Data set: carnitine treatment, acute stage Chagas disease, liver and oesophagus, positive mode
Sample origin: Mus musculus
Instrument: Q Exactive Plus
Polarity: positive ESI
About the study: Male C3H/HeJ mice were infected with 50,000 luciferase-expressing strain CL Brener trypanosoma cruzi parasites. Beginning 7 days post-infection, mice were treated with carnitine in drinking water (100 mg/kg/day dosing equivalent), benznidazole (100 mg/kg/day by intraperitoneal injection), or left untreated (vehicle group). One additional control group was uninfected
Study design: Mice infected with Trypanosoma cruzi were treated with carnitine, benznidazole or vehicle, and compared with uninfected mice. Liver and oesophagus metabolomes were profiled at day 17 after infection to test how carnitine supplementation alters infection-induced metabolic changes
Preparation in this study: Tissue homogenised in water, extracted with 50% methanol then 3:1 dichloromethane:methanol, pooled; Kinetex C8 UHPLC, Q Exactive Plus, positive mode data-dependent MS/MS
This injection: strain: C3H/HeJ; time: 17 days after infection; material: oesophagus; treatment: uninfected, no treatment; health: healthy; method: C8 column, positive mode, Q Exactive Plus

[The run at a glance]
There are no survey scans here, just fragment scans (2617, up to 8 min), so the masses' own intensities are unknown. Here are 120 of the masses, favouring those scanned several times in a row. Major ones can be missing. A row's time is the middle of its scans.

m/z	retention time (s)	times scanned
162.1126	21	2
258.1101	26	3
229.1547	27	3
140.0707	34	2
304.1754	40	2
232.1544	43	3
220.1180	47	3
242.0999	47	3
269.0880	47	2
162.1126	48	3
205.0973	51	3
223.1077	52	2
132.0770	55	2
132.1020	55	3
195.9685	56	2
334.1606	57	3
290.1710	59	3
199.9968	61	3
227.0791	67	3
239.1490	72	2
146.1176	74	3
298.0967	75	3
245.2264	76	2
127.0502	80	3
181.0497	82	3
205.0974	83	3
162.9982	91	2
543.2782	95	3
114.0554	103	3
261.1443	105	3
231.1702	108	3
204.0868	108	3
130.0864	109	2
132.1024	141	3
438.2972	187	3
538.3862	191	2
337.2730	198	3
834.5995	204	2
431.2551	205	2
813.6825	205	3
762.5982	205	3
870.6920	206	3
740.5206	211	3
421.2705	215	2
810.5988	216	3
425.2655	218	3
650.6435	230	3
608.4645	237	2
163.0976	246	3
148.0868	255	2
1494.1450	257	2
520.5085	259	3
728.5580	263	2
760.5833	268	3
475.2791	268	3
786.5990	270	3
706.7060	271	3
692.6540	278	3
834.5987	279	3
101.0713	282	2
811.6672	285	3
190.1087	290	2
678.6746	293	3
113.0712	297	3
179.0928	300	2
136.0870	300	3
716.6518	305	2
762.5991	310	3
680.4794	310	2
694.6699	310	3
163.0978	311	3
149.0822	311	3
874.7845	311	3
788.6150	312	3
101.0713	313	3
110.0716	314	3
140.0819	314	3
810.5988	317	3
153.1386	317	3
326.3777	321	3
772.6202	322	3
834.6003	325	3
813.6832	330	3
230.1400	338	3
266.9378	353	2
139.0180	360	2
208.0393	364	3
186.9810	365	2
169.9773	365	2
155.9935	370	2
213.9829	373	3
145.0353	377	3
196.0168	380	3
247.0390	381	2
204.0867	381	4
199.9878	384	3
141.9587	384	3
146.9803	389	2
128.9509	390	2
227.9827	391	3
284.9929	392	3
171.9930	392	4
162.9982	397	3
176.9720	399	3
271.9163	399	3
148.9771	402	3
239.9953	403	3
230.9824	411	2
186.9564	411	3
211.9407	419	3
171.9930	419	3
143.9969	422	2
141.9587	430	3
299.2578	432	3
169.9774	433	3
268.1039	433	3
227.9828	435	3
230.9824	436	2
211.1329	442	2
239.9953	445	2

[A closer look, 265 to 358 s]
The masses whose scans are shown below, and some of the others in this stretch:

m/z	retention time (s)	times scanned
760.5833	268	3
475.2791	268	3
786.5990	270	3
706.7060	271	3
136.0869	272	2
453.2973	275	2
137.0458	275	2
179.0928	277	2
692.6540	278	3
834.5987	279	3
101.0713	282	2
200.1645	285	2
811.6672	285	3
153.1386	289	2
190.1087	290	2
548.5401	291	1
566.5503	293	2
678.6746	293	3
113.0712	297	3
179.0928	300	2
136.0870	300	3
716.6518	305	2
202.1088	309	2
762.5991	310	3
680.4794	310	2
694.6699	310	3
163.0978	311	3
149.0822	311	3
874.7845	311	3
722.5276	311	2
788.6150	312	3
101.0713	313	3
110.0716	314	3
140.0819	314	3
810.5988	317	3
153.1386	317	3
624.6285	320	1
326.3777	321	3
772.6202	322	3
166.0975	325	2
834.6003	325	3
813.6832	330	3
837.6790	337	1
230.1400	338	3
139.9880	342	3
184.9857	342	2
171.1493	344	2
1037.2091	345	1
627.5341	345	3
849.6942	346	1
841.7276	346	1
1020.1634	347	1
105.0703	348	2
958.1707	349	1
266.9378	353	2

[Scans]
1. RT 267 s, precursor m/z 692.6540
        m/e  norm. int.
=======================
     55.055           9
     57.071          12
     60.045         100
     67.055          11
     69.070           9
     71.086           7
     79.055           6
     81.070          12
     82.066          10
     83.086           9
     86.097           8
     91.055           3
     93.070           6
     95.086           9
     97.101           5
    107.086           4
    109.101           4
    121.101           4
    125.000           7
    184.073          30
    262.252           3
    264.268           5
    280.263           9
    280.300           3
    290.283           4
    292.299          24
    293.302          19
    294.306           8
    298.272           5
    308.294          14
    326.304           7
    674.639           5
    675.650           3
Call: Tentatively the lipid Cer 44:1;O4 (C44H87NO5, [M+H-H2O]+). This ion alone may not settle the call.
Assigned peaks:
- 55.055 C4H7+
- 57.071 C4H9+
- 60.045 C2H6NO+
- 67.055 C5H7+
- 69.070 C5H9+
- 71.086 C5H11+
- 79.055 C6H7+
- 81.070 C6H9+
- 82.066 C5H8N+
- 83.086 C6H11+
- 86.097 C5H12N+
- 93.070 C7H9+
- 95.086 C7H11+
- 97.101 C7H13+
- 109.101 C8H13+
- 121.101 C9H13+
- 264.268 C18H34N+
- 280.263 C18H34NO+
- 308.294 C20H38NO+

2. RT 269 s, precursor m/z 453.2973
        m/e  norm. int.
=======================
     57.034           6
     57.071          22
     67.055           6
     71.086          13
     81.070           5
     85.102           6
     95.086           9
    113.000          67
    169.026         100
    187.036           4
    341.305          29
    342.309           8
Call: Tentatively CCCCCCCCCCCCCCCCCC(=O)OCC(O)COP(=O)(O)OC or a related isomer (C22H45O7P, [M+H]+). Likely class: Glycerophospholipids.
Assigned peaks:
- 57.034 C3H5O+
- 57.071 C4H9+
- 67.055 C5H7+
- 71.086 C5H11+
- 81.070 C6H9+
- 85.102 C6H13+
- 95.086 C7H11+
- 113.000 CH6O4P+
- 169.026 C4H10O5P+
- 187.036 C4H12O6P+
- 341.305 C21H41O3+

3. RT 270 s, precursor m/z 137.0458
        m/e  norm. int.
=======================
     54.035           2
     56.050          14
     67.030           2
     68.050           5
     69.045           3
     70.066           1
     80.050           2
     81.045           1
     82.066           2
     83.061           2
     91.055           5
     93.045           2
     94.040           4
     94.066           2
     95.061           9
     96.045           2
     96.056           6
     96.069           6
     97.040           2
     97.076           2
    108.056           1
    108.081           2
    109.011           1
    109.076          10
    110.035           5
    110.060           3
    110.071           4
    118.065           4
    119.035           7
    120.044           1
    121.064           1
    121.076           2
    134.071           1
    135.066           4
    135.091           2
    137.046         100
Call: C5H5N4O+; most likely C5H4N4O as [M+H]+. No structure assigned.

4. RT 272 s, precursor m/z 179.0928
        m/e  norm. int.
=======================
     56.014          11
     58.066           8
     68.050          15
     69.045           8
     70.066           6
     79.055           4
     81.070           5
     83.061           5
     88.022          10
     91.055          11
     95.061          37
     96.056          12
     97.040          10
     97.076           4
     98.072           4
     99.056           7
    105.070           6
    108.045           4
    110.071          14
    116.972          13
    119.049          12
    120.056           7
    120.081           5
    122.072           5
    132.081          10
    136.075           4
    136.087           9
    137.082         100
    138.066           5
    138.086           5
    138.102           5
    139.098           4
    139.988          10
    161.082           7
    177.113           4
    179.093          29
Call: C8H11N4O+; most likely C8H10N4O as [M+H]+. No structure assigned.
Assigned peaks:
- 56.014 C2H2NO+
- 58.066 C3H8N+
- 68.050 C4H6N+
- 69.045 C3H5N2+
- 70.066 C4H8N+
- 81.070 C6H9+ (loss of C2H2N4O)
- 83.061 C4H7N2+ (loss of C4H4N2O)
- 95.061 C5H7N2+ (loss of C3H4N2O)
- 96.056 C4H6N3+ (loss of C4H5NO)
- 97.040 C4H5N2O+ (loss of C4H6N2)
- 97.076 C5H9N2+ (loss of C3H2N2O)
- 98.072 C4H8N3+ (loss of C4H3NO)
- 99.056 C4H7N2O+ (loss of C4H4N2)
- 110.071 C5H8N3+ (loss of C3H3NO)
- 120.056 C6H6N3+ (loss of C2H5NO)
- 122.072 C6H8N3+ (loss of C2H3NO)
- 136.087 C7H10N3+ (loss of HNCO)
- 137.082 C6H9N4+ (loss of C2H2O)
- 138.066 C6H8N3O+ (loss of C2H3N)
- 161.082 C8H9N4+ (loss of H2O)
- 179.093 C8H11N4O+ precursor

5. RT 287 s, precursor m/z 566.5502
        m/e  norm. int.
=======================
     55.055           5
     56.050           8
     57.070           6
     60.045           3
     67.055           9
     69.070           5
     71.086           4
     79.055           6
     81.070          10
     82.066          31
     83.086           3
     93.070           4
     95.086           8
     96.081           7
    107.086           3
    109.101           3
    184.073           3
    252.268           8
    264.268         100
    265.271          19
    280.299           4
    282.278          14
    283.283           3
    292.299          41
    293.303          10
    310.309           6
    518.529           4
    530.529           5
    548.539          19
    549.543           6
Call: Level 3: Cer 36:1;O2 | C36H71NO3 | [M+H]+.
Assigned peaks:
- 55.055 C4H7+
- 56.050 C3H6N+
- 57.070 C4H9+
- 67.055 C5H7+
- 69.070 C5H9+
- 79.055 C6H7+
- 81.070 C6H9+
- 82.066 C5H8N+
- 93.070 C7H9+
- 95.086 C7H11+
- 96.081 C6H10N+
- 252.268 C17H34N+
- 530.529 C36H68NO+ (loss of 2 H2O)
- 548.539 C36H70NO2+ (loss of H2O)

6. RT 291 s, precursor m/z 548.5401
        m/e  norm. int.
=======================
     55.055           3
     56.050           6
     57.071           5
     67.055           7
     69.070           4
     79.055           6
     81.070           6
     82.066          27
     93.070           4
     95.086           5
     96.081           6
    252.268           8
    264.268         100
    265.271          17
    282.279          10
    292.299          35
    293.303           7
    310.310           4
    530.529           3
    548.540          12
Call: Elutes with scan 5, and together they fit one molecule, C36H71NO3, as [M+H]+ there and [M+H-H2O]+ here. So this ion is probably C36H70NO2+.

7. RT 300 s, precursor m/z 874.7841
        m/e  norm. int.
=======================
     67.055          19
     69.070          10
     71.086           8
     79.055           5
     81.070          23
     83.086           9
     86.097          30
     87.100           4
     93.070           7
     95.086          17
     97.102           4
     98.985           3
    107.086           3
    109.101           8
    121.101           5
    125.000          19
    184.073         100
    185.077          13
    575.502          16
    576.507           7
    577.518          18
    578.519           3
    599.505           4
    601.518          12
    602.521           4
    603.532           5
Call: By mass alone: 109.101 C8H13+, 95.086 C7H11+, 93.070 C7H9+, 86.097 C5H12N+, 83.086 C6H11+, 81.070 C6H9+, 79.055 C6H7+, 71.086 C5H11+, 69.070 C5H9+, 67.055 C5H7+. Formula: undetermined. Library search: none.

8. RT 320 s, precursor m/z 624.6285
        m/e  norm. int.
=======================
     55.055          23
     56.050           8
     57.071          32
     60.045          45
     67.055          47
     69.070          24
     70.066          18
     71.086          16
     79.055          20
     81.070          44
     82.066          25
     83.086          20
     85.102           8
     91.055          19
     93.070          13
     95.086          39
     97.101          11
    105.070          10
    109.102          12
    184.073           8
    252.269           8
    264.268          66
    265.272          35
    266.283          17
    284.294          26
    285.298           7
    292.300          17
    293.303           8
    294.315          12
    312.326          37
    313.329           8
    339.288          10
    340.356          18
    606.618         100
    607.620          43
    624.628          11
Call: Tentatively the lipid Cer 40:0;O2 (C40H81NO3, [M+H]+).
Assigned peaks:
- 55.055 C4H7+
- 56.050 C3H6N+
- 57.071 C4H9+
- 60.045 C2H6NO+
- 67.055 C5H7+
- 69.070 C5H9+
- 70.066 C4H8N+
- 71.086 C5H11+
- 79.055 C6H7+
- 81.070 C6H9+
- 82.066 C5H8N+
- 83.086 C6H11+
- 85.102 C6H13+
- 91.055 C7H7+
- 93.070 C7H9+
- 95.086 C7H11+
- 97.101 C7H13+
- 105.070 C8H9+
- 109.102 C8H13+
- 252.269 C17H34N+
- 264.268 C18H34N+
- 284.294 C18H38NO+
- 292.300 C20H38N+
- 294.315 C20H40N+
- 312.326 C20H42NO+
- 606.618 C40H80NO2+ (loss of H2O)
- 624.628 C40H82NO3+ precursor

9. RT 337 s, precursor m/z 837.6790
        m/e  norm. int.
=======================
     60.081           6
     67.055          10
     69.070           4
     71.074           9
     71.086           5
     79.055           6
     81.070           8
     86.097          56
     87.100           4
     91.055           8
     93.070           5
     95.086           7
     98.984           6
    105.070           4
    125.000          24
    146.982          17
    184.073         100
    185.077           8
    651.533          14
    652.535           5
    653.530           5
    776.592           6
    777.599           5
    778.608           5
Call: By mass alone: 95.086 C7H11+, 91.055 C7H7+, 86.097 C5H12N+, 81.070 C6H9+, 79.055 C6H7+, 71.086 C5H11+, 67.055 C5H7+, 60.081 C3H10N+. Formula: undetermined. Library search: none.

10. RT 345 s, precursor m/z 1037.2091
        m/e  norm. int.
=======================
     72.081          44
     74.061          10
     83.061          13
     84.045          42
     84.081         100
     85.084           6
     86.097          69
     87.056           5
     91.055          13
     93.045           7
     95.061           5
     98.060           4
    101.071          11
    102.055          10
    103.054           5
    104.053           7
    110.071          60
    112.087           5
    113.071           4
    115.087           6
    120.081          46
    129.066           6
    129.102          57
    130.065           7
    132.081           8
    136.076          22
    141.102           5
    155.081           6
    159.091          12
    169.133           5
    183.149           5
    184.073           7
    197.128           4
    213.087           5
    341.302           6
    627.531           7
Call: By mass alone: 159.091 C10H11N2+, 132.081 C9H10N+, 130.065 C9H8N+, 129.066 C5H9N2O2+, 120.081 C8H10N+, 115.087 C5H11N2O+, 112.087 C5H10N3+, 110.071 C5H8N3+, 103.054 C8H7+, 102.055 C4H8NO2+, 101.071 C4H9N2O+, 93.045 C5H5N2+, 91.055 C7H7+, 87.056 C3H7N2O+, 86.097 C5H12N+, 84.081 C5H10N+, 84.045 C4H6NO+, 83.061 C4H7N2+, 74.061 C3H8NO+, 72.081 C4H10N+. Formula: undetermined. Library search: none.

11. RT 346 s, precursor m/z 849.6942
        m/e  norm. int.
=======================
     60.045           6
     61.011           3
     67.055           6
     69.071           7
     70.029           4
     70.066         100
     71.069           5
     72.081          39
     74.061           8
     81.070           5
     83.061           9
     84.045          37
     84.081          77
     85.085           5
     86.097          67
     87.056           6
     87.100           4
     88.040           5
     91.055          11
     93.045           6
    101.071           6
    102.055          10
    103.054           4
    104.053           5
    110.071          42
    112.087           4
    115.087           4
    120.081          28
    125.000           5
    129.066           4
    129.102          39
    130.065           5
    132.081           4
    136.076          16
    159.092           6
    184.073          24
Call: By mass alone: 159.092 C10H11N2+, 130.065 C9H8N+, 120.081 C8H10N+, 110.071 C5H8N3+, 102.055 C4H8NO2+, 101.071 C4H9N2O+, 93.045 C5H5N2+, 91.055 C7H7+, 87.056 C3H7N2O+, 86.097 C5H12N+, 84.081 C5H10N+, 84.045 C4H6NO+, 83.061 C4H7N2+, 74.061 C3H8NO+, 72.081 C4H10N+, 70.066 C4H8N+, 69.071 C5H9+, 67.055 C5H7+, 60.045 C2H6NO+. Formula: undetermined. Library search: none.

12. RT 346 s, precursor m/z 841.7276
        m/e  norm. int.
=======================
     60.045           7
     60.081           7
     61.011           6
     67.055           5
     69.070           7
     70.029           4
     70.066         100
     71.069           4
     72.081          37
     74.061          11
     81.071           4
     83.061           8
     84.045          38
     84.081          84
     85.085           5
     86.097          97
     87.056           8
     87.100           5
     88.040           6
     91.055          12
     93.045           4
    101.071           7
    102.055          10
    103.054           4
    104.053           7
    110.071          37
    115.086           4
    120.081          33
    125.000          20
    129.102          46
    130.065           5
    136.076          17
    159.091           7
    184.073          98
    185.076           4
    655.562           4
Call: By mass alone: 159.091 C10H11N2+, 130.065 C9H8N+, 120.081 C8H10N+, 110.071 C5H8N3+, 102.055 C4H8NO2+, 101.071 C4H9N2O+, 91.055 C7H7+, 88.040 C3H6NO2+, 87.056 C3H7N2O+, 86.097 C5H12N+, 84.081 C5H10N+, 84.045 C4H6NO+, 83.061 C4H7N2+, 74.061 C3H8NO+, 72.081 C4H10N+, 70.066 C4H8N+, 69.070 C5H9+, 60.081 C3H10N+, 60.045 C2H6NO+. Formula: undetermined. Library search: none.

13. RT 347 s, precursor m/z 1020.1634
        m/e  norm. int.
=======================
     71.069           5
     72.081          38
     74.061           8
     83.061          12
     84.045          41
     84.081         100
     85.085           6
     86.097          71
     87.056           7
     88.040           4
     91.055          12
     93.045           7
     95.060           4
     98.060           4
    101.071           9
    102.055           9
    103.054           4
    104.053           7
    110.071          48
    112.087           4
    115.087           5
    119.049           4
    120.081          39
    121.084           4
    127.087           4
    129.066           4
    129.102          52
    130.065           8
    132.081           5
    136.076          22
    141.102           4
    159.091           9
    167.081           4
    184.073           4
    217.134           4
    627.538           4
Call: By mass alone: 132.081 C9H10N+, 130.065 C9H8N+, 120.081 C8H10N+, 110.071 C5H8N3+, 102.055 C4H8NO2+, 101.071 C4H9N2O+, 93.045 C5H5N2+, 91.055 C7H7+, 87.056 C3H7N2O+, 86.097 C5H12N+, 84.081 C5H10N+, 84.045 C4H6NO+, 83.061 C4H7N2+, 74.061 C3H8NO+, 72.081 C4H10N+. Formula: undetermined. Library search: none.

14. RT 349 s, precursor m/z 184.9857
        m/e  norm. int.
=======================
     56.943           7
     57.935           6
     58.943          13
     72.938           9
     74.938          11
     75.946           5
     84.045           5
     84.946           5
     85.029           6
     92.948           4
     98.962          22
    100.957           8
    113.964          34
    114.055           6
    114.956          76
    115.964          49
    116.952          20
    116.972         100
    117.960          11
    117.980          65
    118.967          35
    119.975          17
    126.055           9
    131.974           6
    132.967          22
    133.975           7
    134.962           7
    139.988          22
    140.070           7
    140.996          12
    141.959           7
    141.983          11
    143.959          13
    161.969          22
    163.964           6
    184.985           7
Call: Reads as inorganic or metal-containing ion.

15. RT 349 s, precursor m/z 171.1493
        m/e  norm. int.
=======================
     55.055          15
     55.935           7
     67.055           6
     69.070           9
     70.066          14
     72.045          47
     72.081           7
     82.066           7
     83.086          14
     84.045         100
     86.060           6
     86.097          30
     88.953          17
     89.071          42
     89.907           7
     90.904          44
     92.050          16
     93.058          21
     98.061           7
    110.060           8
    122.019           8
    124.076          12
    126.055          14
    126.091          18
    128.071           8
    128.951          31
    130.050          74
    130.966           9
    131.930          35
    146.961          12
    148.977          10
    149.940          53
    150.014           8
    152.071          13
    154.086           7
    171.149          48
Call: Ion formula probably C9H19N2O+.
Assigned peaks:
- 55.055 C4H7+
- 67.055 C5H7+
- 69.070 C5H9+
- 70.066 C4H8N+
- 72.045 C3H6NO+ (loss of C6H13N)
- 72.081 C4H10N+ (loss of C5H9NO)
- 82.066 C5H8N+ (loss of C4H11NO)
- 83.086 C6H11+ (loss of C3H8N2O)
- 84.045 C4H6NO+ (loss of C5H13N)
- 86.060 C4H8NO+ (loss of C5H11N)
- 86.097 C5H12N+ (loss of C4H7NO)
- 89.071 C3H9N2O+ (loss of C6H10)
- 92.050 C6H6N+
- 93.058 C6H7N+•
- 98.061 C5H8NO+ (loss of C4H11N)
- 126.091 C7H12NO+ (loss of C2H7N)
- 171.149 C9H19N2O+ precursor

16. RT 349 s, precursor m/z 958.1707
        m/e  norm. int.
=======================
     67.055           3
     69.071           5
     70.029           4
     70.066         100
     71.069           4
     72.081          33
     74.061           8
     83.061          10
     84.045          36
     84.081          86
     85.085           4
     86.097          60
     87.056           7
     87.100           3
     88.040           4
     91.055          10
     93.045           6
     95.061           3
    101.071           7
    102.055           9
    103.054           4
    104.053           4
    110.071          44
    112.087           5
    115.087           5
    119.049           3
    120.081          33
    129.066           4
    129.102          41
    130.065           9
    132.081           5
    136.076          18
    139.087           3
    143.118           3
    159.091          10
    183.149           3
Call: By mass alone: 159.091 C10H11N2+, 132.081 C9H10N+, 130.065 C9H8N+, 120.081 C8H10N+, 115.087 C5H11N2O+, 110.071 C5H8N3+, 102.055 C4H8NO2+, 101.071 C4H9N2O+, 93.045 C5H5N2+, 91.055 C7H7+, 87.056 C3H7N2O+, 86.097 C5H12N+, 84.081 C5H10N+, 84.045 C4H6NO+, 83.061 C4H7N2+, 74.061 C3H8NO+, 72.081 C4H10N+, 70.066 C4H8N+. Formula: undetermined. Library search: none.

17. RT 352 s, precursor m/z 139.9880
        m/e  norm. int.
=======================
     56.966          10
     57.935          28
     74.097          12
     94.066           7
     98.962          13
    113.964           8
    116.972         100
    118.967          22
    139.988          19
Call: Reads as inorganic or metal-containing ion.

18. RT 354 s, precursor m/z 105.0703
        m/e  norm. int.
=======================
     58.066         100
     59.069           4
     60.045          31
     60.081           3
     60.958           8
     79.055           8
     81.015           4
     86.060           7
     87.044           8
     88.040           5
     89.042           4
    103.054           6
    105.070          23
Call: Ion formula probably C8H9+. Possibly formed in the source. Much of the strong signal is not assigned to this ion.

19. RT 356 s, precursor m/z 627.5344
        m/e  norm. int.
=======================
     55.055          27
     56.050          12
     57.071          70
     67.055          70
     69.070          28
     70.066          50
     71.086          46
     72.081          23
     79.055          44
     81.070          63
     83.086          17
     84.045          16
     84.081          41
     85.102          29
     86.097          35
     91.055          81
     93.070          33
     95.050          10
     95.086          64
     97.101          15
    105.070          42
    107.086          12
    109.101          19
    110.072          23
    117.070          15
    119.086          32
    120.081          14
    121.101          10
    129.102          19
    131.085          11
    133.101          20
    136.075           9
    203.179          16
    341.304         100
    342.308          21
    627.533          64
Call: By mass alone: 133.101 C10H13+, 131.085 C10H11+, 121.101 C9H13+, 120.081 C8H10N+, 119.086 C9H11+, 117.070 C9H9+, 110.072 C5H8N3+, 109.101 C8H13+, 107.086 C8H11+, 105.070 C8H9+, 97.101 C7H13+, 95.086 C7H11+, 95.050 C6H7O+, 93.070 C7H9+, 91.055 C7H7+, 86.097 C5H12N+, 85.102 C6H13+, 84.081 C5H10N+, 84.045 C4H6NO+, 83.086 C6H11+, 81.070 C6H9+, 79.055 C6H7+, 72.081 C4H10N+, 71.086 C5H11+, 70.066 C4H8N+, 69.070 C5H9+, 67.055 C5H7+, 57.071 C4H9+, 56.050 C3H6N+, 55.055 C4H7+. Formula: undetermined. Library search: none.

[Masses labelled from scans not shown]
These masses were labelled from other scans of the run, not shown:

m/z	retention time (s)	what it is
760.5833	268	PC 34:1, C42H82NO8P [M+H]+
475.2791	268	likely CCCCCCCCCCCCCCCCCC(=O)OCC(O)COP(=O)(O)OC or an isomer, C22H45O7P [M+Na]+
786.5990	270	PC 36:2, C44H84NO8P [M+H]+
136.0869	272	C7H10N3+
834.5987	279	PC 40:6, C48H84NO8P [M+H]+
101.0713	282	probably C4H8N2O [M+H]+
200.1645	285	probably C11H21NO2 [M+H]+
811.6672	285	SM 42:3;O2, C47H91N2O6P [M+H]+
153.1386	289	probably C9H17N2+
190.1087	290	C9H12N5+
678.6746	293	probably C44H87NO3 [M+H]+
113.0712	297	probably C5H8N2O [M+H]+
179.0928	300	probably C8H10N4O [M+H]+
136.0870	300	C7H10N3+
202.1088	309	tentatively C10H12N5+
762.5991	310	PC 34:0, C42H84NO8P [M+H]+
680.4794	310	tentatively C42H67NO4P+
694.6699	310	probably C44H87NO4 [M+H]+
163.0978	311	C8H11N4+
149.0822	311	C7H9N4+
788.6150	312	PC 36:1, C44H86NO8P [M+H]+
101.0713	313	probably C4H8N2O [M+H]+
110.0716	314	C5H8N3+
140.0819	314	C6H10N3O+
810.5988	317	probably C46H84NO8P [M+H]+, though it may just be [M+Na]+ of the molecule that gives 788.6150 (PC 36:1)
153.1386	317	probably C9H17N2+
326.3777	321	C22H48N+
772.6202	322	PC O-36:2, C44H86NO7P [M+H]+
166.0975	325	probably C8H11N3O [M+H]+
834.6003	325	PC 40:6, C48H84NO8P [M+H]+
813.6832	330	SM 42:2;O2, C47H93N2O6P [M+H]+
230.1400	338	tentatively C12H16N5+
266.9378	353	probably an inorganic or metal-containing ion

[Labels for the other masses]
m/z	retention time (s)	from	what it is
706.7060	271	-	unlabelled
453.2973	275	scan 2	tentatively CCCCCCCCCCCCCCCCCC(=O)OCC(O)COP(=O)(O)OC or an isomer, C22H45O7P [M+H]+
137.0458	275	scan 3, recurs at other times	probably C5H4N4O [M+H]+ (perhaps background, or a peak's tail)
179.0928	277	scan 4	probably C8H10N4O [M+H]+
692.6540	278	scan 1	tentatively Cer 44:1;O4, C44H87NO5 [M+H-H2O]+
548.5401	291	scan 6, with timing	probably [M+H-H2O]+ of the molecule that gives 566.5503 (Cer 36:1;O2)
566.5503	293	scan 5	Cer 36:1;O2, C36H71NO3 [M+H]+
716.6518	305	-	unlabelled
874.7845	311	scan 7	unlabelled
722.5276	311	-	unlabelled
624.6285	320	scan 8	tentatively Cer 40:0;O2, C40H81NO3 [M+H]+
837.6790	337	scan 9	unlabelled
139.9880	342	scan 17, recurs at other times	probably an inorganic or metal-containing ion (perhaps background, or a peak's tail)
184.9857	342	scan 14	probably an inorganic or metal-containing ion
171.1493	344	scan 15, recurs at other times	tentatively C9H19N2O+ (perhaps background, or a peak's tail)
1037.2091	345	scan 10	unlabelled
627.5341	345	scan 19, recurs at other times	unlabelled (perhaps background, or a peak's tail)
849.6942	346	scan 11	unlabelled
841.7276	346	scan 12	unlabelled
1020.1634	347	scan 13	unlabelled
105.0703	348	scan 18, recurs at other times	tentatively C8H9+ (the spectrum may be mixed) (perhaps background, or a peak's tail)
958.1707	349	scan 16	unlabelled

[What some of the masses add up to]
- At 293 s, 2 masses probably come from one molecule, Cer 36:1;O2 (C36H71NO3): 566.5503 [M+H]+ and 548.5401 [M+H-H2O]+.